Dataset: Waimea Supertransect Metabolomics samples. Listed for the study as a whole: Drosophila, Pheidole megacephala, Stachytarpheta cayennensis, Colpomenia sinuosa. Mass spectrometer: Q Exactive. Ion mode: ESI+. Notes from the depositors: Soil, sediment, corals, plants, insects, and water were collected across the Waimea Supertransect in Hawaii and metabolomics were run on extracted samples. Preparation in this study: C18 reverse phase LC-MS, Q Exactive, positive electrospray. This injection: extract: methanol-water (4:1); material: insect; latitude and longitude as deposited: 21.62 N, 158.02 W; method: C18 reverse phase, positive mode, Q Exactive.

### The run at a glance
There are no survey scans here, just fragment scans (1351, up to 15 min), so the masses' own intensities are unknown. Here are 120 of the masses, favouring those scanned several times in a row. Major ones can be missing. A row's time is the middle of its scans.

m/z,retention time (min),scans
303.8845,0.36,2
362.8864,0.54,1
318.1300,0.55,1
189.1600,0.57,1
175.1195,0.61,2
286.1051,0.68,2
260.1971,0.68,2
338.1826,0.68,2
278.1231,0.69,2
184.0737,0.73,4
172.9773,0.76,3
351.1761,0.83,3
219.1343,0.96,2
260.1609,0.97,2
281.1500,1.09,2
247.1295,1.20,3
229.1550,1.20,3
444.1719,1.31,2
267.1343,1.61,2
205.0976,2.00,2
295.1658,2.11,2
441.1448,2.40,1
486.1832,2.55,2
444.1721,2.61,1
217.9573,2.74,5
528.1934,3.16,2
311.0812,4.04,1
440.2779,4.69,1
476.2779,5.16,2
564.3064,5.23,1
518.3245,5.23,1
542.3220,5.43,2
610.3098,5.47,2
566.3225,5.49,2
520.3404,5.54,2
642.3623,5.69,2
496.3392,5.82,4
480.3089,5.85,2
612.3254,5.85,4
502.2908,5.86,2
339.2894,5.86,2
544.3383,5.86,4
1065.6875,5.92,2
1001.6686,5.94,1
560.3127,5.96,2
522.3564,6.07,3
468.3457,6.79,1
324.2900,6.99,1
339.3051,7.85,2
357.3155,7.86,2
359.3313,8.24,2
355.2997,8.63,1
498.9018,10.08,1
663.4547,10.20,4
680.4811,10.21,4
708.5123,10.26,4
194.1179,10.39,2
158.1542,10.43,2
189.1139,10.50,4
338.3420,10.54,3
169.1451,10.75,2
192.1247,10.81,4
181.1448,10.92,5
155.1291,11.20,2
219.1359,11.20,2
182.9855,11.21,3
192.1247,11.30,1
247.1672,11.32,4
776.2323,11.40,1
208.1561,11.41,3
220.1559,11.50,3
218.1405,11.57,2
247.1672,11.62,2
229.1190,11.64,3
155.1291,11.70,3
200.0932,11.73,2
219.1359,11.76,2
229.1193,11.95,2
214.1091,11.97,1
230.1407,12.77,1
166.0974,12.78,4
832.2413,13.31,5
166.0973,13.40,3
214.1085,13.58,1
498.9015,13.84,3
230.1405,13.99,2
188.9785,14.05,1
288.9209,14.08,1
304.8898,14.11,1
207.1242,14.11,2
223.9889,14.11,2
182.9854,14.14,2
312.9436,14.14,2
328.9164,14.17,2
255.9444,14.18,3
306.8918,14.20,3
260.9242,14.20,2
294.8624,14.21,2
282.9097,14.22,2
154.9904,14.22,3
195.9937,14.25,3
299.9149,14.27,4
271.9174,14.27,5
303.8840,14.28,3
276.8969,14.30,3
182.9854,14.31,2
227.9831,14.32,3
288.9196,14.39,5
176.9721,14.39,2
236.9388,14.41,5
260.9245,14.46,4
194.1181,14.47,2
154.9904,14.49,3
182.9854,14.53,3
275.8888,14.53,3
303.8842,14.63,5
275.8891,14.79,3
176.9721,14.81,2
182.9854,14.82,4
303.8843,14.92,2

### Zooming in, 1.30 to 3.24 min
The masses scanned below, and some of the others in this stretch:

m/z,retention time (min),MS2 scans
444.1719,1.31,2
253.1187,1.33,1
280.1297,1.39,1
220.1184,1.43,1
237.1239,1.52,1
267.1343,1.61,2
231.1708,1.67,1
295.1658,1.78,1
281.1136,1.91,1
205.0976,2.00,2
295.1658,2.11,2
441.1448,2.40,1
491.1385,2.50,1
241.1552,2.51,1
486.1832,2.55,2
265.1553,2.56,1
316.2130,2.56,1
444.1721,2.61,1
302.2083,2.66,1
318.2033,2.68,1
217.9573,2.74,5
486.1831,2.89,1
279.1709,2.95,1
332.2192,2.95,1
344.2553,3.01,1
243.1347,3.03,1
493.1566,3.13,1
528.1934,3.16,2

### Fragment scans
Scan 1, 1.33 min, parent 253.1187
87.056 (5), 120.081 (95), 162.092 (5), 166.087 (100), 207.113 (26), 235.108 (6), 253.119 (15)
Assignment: Level 3: C12H16N2O4 | [M+H]+ | Ser-phe or isomer | NC(CO)C(=O)NC(Cc1ccccc1)C(=O)O.
Annotated peaks:
253.119 C12H17N2O4+ precursor
235.108 C12H15N2O3+ loss of H2O
207.113 C11H15N2O2+ loss of CH2O2
166.087 C9H12NO2+ loss of C3H5NO2
162.092 C10H12NO+ loss of C2H5NO3
120.081 C8H10N+
87.056 C3H7N2O+

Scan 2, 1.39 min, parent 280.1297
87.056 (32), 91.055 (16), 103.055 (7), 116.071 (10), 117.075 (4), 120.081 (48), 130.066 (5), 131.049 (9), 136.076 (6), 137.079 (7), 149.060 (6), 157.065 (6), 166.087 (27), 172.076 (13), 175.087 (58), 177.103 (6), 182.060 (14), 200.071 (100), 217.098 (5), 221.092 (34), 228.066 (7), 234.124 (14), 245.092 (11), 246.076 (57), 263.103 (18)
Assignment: C13H17N3O4, seen as [M+H]+. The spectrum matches asparaginyl-phenylalanine, NC(=O)CC(N)C(=O)NC(Cc1ccccc1)C(=O)O (MSI level 2).
Annotated peaks:
263.103 C13H15N2O4+ loss of NH3
245.092 C13H13N2O3+ loss of H2O + NH3
234.124 C12H16N3O2+ loss of CH2O2
221.092 C11H13N2O3+ loss of C2H5NO
217.098 C12H13N2O2+ loss of CH5NO2
200.071 C12H10NO2+
182.060 C12H8NO+
177.103 C10H13N2O+
175.087 C10H11N2O+
172.076 C11H10NO+
166.087 C9H12NO2+
157.065 C11H9O+
149.060 C9H9O2+
131.049 C9H7O+
130.066 C9H8N+
120.081 C8H10N+ phenylalanine immonium
103.055 C8H7+
91.055 C7H7+ benzyl/tropylium
87.056 C3H7N2O+

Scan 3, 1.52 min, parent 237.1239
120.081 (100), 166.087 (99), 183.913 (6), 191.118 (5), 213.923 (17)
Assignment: Ion C12H17N2O3+, likely [M+H]+ of C12H16N2O3; structure open. Estimated probability 0.99.
Ranked candidates for C12H16N2O3 [M+H]+:
Ala-phe, CC(N)C(=O)NC(Cc1ccccc1)C(=O)O (0.30)
not listed (0.70)
Annotated peaks:
191.118 C11H15N2O+ loss of CH2O2
166.087 C9H12NO2+ loss of C3H5NO
120.081 C8H10N+

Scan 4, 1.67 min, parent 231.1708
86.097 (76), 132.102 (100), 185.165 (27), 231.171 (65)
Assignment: Ion C11H23N2O3+, likely [M+H]+ of C11H22N2O3; structure open. Estimated probability 0.99.
Ranked candidates for C11H22N2O3 [M+H]+:
Valylleucine, CC(C)CC(NC(=O)C(N)C(C)C)C(=O)O (0.25)
ValylIsoleucine, CCC(C)C(NC(=O)C(N)C(C)C)C(=O)O (0.17)
not listed (0.58)
Annotated peaks:
231.171 C11H23N2O3+ precursor
185.165 C10H21N2O+ loss of CH2O2
132.102 C6H14NO2+ loss of C5H9NO
86.097 C5H12N+

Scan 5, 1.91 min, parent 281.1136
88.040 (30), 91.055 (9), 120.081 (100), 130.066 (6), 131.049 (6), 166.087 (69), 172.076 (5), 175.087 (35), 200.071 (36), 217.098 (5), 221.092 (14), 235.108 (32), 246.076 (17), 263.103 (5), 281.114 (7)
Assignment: C13H16N2O5, seen as [M+H]+. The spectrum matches Asp-Phe, NC(CC(=O)O)C(=O)NC(Cc1ccccc1)C(=O)O (MSI level 2).
Annotated peaks:
281.114 C13H17N2O5+ precursor
263.103 C13H15N2O4+ loss of H2O
235.108 C12H15N2O3+ loss of CH2O2
221.092 C11H13N2O3+ loss of C2H4O2
217.098 C12H13N2O2+ loss of CH2O2 + H2O
200.071 C12H10NO2+
175.087 C10H11N2O+
172.076 C11H10NO+
166.087 C9H12NO2+
131.049 C9H7O+
130.066 C9H8N+
120.081 C8H10N+ phenylalanine immonium
91.055 C7H7+ benzyl/tropylium
88.040 C3H6NO2+

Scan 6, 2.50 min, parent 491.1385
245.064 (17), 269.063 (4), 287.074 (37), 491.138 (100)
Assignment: Ion C18H28NaO14+, likely [M+Na]+ of C18H28O14; structure open. Estimated probability 0.99.
Annotated peaks:
491.138 C18H28NaO14+ precursor
287.074 C10H16NaO8+
245.064 C8H14NaO7+

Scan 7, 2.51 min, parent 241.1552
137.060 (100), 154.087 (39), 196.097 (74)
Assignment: Ion C12H21N2O3+, likely [M+NH4]+ of C12H17NO3; structure open. Estimated probability 0.87.
Ranked candidates for C12H17NO3 [M+NH4]+:
N-[2-(3,4-dihydroxyphenyl)ethyl]butanamide, CCCC(=O)NCCc1ccc(O)c(O)c1 (in silico) (0.21)
not listed (0.79)
Annotated peaks:
196.097 C10H14NO3+ loss of C2H7N
154.087 C8H12NO2+ loss of C4H9NO
137.060 C8H9O2+

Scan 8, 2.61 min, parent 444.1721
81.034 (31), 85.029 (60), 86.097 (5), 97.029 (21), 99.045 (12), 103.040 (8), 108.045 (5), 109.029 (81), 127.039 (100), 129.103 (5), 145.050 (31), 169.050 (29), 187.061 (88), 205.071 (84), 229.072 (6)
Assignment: Tentatively CC(=O)OCC1OC(OC2C(COC(C)=O)OC(O)C(O)C2O)C(O)C(O)C1O or a related isomer (C16H26O13, [M+NH4]+). Estimated probability 0.51. Class: Organooxygen compounds.
Annotated peaks:
229.072 C10H13O6+
205.071 C8H13O6+
187.061 C8H11O5+
169.050 C8H9O4+
145.050 C6H9O4+
127.039 C6H7O3+
109.029 C6H5O2+
103.040 C4H7O3+
99.045 C5H7O2+
97.029 C5H5O2+
85.029 C4H5O2+
81.034 C5H5O+

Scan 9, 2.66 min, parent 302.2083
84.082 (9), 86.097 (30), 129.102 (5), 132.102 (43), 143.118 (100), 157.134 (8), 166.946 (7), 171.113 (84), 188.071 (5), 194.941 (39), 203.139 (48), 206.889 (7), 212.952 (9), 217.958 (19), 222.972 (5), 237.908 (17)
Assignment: Ion C14H28N3O4+, likely [M+H]+ of C14H27N3O4; structure open. A better scan would help confirm this. Estimated probability 0.78.
Ranked candidates for C14H27N3O4 [M+H]+:
Val-Ala-Ile, CCC(C)C(NC(=O)C(C)NC(=O)C(N)C(C)C)C(=O)O (0.09)
Val-Ala-Leu, CC(C)CC(NC(=O)C(C)NC(=O)C(N)C(C)C)C(=O)O (0.07)
not listed (0.84)
Annotated peaks:
203.139 C9H19N2O3+ loss of C5H9NO
171.113 C8H15N2O2+
157.134 C8H17N2O+
143.118 C7H15N2O+
132.102 C6H14NO2+
129.102 C6H13N2O+
86.097 C5H12N+
84.082 C5H10N+

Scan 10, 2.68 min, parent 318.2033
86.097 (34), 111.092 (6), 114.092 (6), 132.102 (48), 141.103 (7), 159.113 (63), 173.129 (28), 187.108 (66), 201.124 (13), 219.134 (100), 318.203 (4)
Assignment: Ion C14H28N3O5+, likely [M+H]+ of C14H27N3O5; structure open. Estimated probability 1.00. Class: Polypeptides.
Annotated peaks:
318.203 C14H28N3O5+ precursor
219.134 C9H19N2O4+ loss of C5H9NO
201.124 C9H17N2O3+
187.108 C8H15N2O3+
173.129 C8H17N2O2+
159.113 C7H15N2O2+
141.103 C7H13N2O+
132.102 C6H14NO2+
114.092 C6H12NO+
111.092 C6H11N2+
86.097 C5H12N+

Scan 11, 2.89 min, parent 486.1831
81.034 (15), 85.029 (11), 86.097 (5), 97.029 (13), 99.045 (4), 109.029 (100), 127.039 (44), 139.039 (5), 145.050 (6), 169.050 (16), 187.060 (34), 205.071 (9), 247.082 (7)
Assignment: Ion C18H32NO14+, likely [M+NH4]+ of C18H28O14; structure open. Estimated probability 0.95.
Ranked candidates for C18H28O14 [M+NH4]+:
CC(=O)OCC1OC(OC2(COC(C)=O)OC(CO)C(O)C2O)C(O)C(OC(C)=O)C1O (0.06)
CC(=O)OCC1OC(CO)(OC2OC(CO)C(O)C(OC(C)=O)C2O)C(O)C1OC(C)=O (0.05)
CC(=O)OCC1OC(OC2(CO)OC(COC(C)=O)C(OC(C)=O)C2O)C(O)C(O)C1O (0.04)
not listed (0.85)
Annotated peaks:
247.082 C10H15O7+
205.071 C8H13O6+
187.060 C8H11O5+
169.050 C8H9O4+
145.050 C6H9O4+
139.039 C7H7O3+
127.039 C6H7O3+
109.029 C6H5O2+
99.045 C5H7O2+
97.029 C5H5O2+
85.029 C4H5O2+
81.034 C5H5O+

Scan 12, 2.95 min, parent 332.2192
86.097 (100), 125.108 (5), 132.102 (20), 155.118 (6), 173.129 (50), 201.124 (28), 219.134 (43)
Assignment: Ion C15H30N3O5+, likely [M+H]+ of C15H29N3O5; structure open. Estimated probability 0.99.
Ranked candidates for C15H29N3O5 [M+H]+:
Ile-Ser-Ile, CCC(C)C(N)C(=O)NC(CO)C(=O)NC(C(=O)O)C(C)CC (0.11)
Leu-Ser-Leu, CC(C)CC(N)C(=O)NC(CO)C(=O)NC(CC(C)C)C(=O)O (0.06)
Ile-Ser-Leu, CCC(C)C(N)C(=O)NC(CO)C(=O)NC(CC(C)C)C(=O)O (0.04)
Leu-Ser-Ile, CCC(C)C(NC(=O)C(CO)NC(=O)C(N)CC(C)C)C(=O)O (0.04)
not listed (0.75)
Annotated peaks:
219.134 C9H19N2O4+
201.124 C9H17N2O3+
173.129 C8H17N2O2+
155.118 C8H15N2O+
132.102 C6H14NO2+
125.108 C7H13N2+
86.097 C5H12N+

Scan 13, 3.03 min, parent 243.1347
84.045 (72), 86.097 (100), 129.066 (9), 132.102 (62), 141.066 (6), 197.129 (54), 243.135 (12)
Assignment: Ion C11H19N2O4+, likely [M+H]+ of C11H18N2O4; structure open. Estimated probability 0.83. Class: Carboxylic acids and derivatives.
Ranked candidates for C11H18N2O4 [M+H]+:
3-(5-butan-2-yl-3,6-dioxopiperazin-2-yl)propanoic acid, CCC(C)C1NC(=O)C(CCC(=O)O)NC1=O (0.04)
PyroglutamylIsoleucine, CCC(C)C(NC(=O)C1CCC(=O)N1)C(=O)O (0.04)
Pyroglutamylleucine, CC(C)CC(NC(=O)C1CCC(=O)N1)C(=O)O (0.04)
not listed (0.88)
Annotated peaks:
243.135 C11H19N2O4+ precursor
197.129 C10H17N2O2+ loss of CH2O2
141.066 C6H9N2O2+
132.102 C6H14NO2+
129.066 C5H9N2O2+
86.097 C5H12N+
84.045 C4H6NO+

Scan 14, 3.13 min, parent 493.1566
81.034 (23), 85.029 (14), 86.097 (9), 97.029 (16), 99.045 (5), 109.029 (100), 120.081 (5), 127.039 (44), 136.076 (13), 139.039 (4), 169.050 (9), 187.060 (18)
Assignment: The ion is C20H29O14+. Estimated probability 0.97. Class: Carboxylic acids and derivatives.
Ranked candidates:
CC(=O)OCC1OC(OC2C3COC(O3)C(OC(C)=O)C2OC(C)=O)C(O)C(O)C1OC(C)=O as [M+H]+ (0.18)
CC(=O)OCC1OC(OC2C3COC(O3)C(O)C2O)C(OC(C)=O)C(OC(C)=O)C1OC(C)=O as [M+H]+ (0.12)
CC(=O)OCC1OC(OC2C(COC(C)=O)OC(O)C(OC(C)=O)C2OC(C)=O)C(O)C(O)C1O as [M+H-H2O]+ (0.04)
CC(=O)OC1C(OC2C3COC(O3)C(OC(C)=O)C2OC(C)=O)OC(CO)C(O)C1OC(C)=O as [M+H]+ (0.04)
not listed (0.62)
Annotated peaks:
187.060 C8H11O5+
169.050 C8H9O4+
139.039 C7H7O3+
127.039 C6H7O3+
109.029 C6H5O2+
99.045 C5H7O2+
97.029 C5H5O2+
85.029 C4H5O2+
81.034 C5H5O+

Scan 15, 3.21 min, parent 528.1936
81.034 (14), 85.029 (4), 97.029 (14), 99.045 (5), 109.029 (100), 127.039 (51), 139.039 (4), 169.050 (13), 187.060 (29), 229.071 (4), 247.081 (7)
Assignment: Ion C20H34NO15+, likely [M+NH4]+ of C20H30O15; structure open. Estimated probability 0.99.
Annotated peaks:
247.081 C10H15O7+
229.071 C10H13O6+
187.060 C8H11O5+
169.050 C8H9O4+
139.039 C7H7O3+
127.039 C6H7O3+
109.029 C6H5O2+
99.045 C5H7O2+
97.029 C5H5O2+
85.029 C4H5O2+
81.034 C5H5O+

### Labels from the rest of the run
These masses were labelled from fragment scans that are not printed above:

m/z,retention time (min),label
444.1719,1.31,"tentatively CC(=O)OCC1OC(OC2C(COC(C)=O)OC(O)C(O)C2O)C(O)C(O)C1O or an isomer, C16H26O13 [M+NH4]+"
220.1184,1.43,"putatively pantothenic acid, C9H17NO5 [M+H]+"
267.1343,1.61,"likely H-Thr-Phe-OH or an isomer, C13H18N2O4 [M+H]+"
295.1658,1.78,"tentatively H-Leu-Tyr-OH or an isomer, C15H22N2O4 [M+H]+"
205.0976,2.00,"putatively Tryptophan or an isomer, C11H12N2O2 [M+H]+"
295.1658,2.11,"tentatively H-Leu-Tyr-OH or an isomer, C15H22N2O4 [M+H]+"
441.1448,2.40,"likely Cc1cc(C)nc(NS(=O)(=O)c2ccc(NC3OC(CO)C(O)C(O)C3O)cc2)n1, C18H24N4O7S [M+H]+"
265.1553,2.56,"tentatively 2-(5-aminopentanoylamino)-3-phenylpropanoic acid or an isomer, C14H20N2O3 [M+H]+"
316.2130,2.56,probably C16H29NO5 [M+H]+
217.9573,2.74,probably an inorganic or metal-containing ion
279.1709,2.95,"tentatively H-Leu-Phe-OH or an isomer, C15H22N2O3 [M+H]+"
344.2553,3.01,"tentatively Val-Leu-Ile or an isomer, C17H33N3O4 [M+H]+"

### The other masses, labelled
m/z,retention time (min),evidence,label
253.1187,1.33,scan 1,"tentatively Ser-phe or an isomer, C12H16N2O4 [M+H]+"
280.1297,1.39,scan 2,"putatively asparaginyl-phenylalanine, C13H17N3O4 [M+H]+"
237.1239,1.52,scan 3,probably C12H16N2O3 [M+H]+
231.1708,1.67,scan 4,probably C11H22N2O3 [M+H]+
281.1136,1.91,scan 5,"putatively Asp-Phe, C13H16N2O5 [M+H]+"
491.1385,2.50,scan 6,probably C18H28O14 [M+Na]+
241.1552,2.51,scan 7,probably C12H17NO3 [M+NH4]+
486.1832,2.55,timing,probably [M+NH4]+ of the molecule that gives 491.1385 (C18H28O14)
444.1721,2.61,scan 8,"tentatively CC(=O)OCC1OC(OC2C(COC(C)=O)OC(O)C(O)C2O)C(O)C(O)C1O or an isomer, C16H26O13 [M+NH4]+"
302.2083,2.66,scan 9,probably C14H27N3O4 [M+H]+
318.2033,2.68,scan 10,probably C14H27N3O5 [M+H]+
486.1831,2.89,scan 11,probably C18H28O14 [M+NH4]+
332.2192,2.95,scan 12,probably C15H29N3O5 [M+H]+
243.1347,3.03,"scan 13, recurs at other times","probably C11H18N2O4 [M+H]+ (perhaps background, or a peak's tail)"
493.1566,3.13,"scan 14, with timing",probably [M+H-H2O]+ of the molecule that gives 528.1934 (C20H30O15)
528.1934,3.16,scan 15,probably C20H30O15 [M+NH4]+

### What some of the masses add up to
- At 2.50 min, 2 masses probably come from one molecule, C18H28O14: 491.1385 [M+Na]+ and 486.1832 [M+NH4]+.
- At 3.16 min, 2 masses probably come from one molecule, C20H30O15: 528.1934 [M+NH4]+ and 493.1566 [M+H-H2O]+.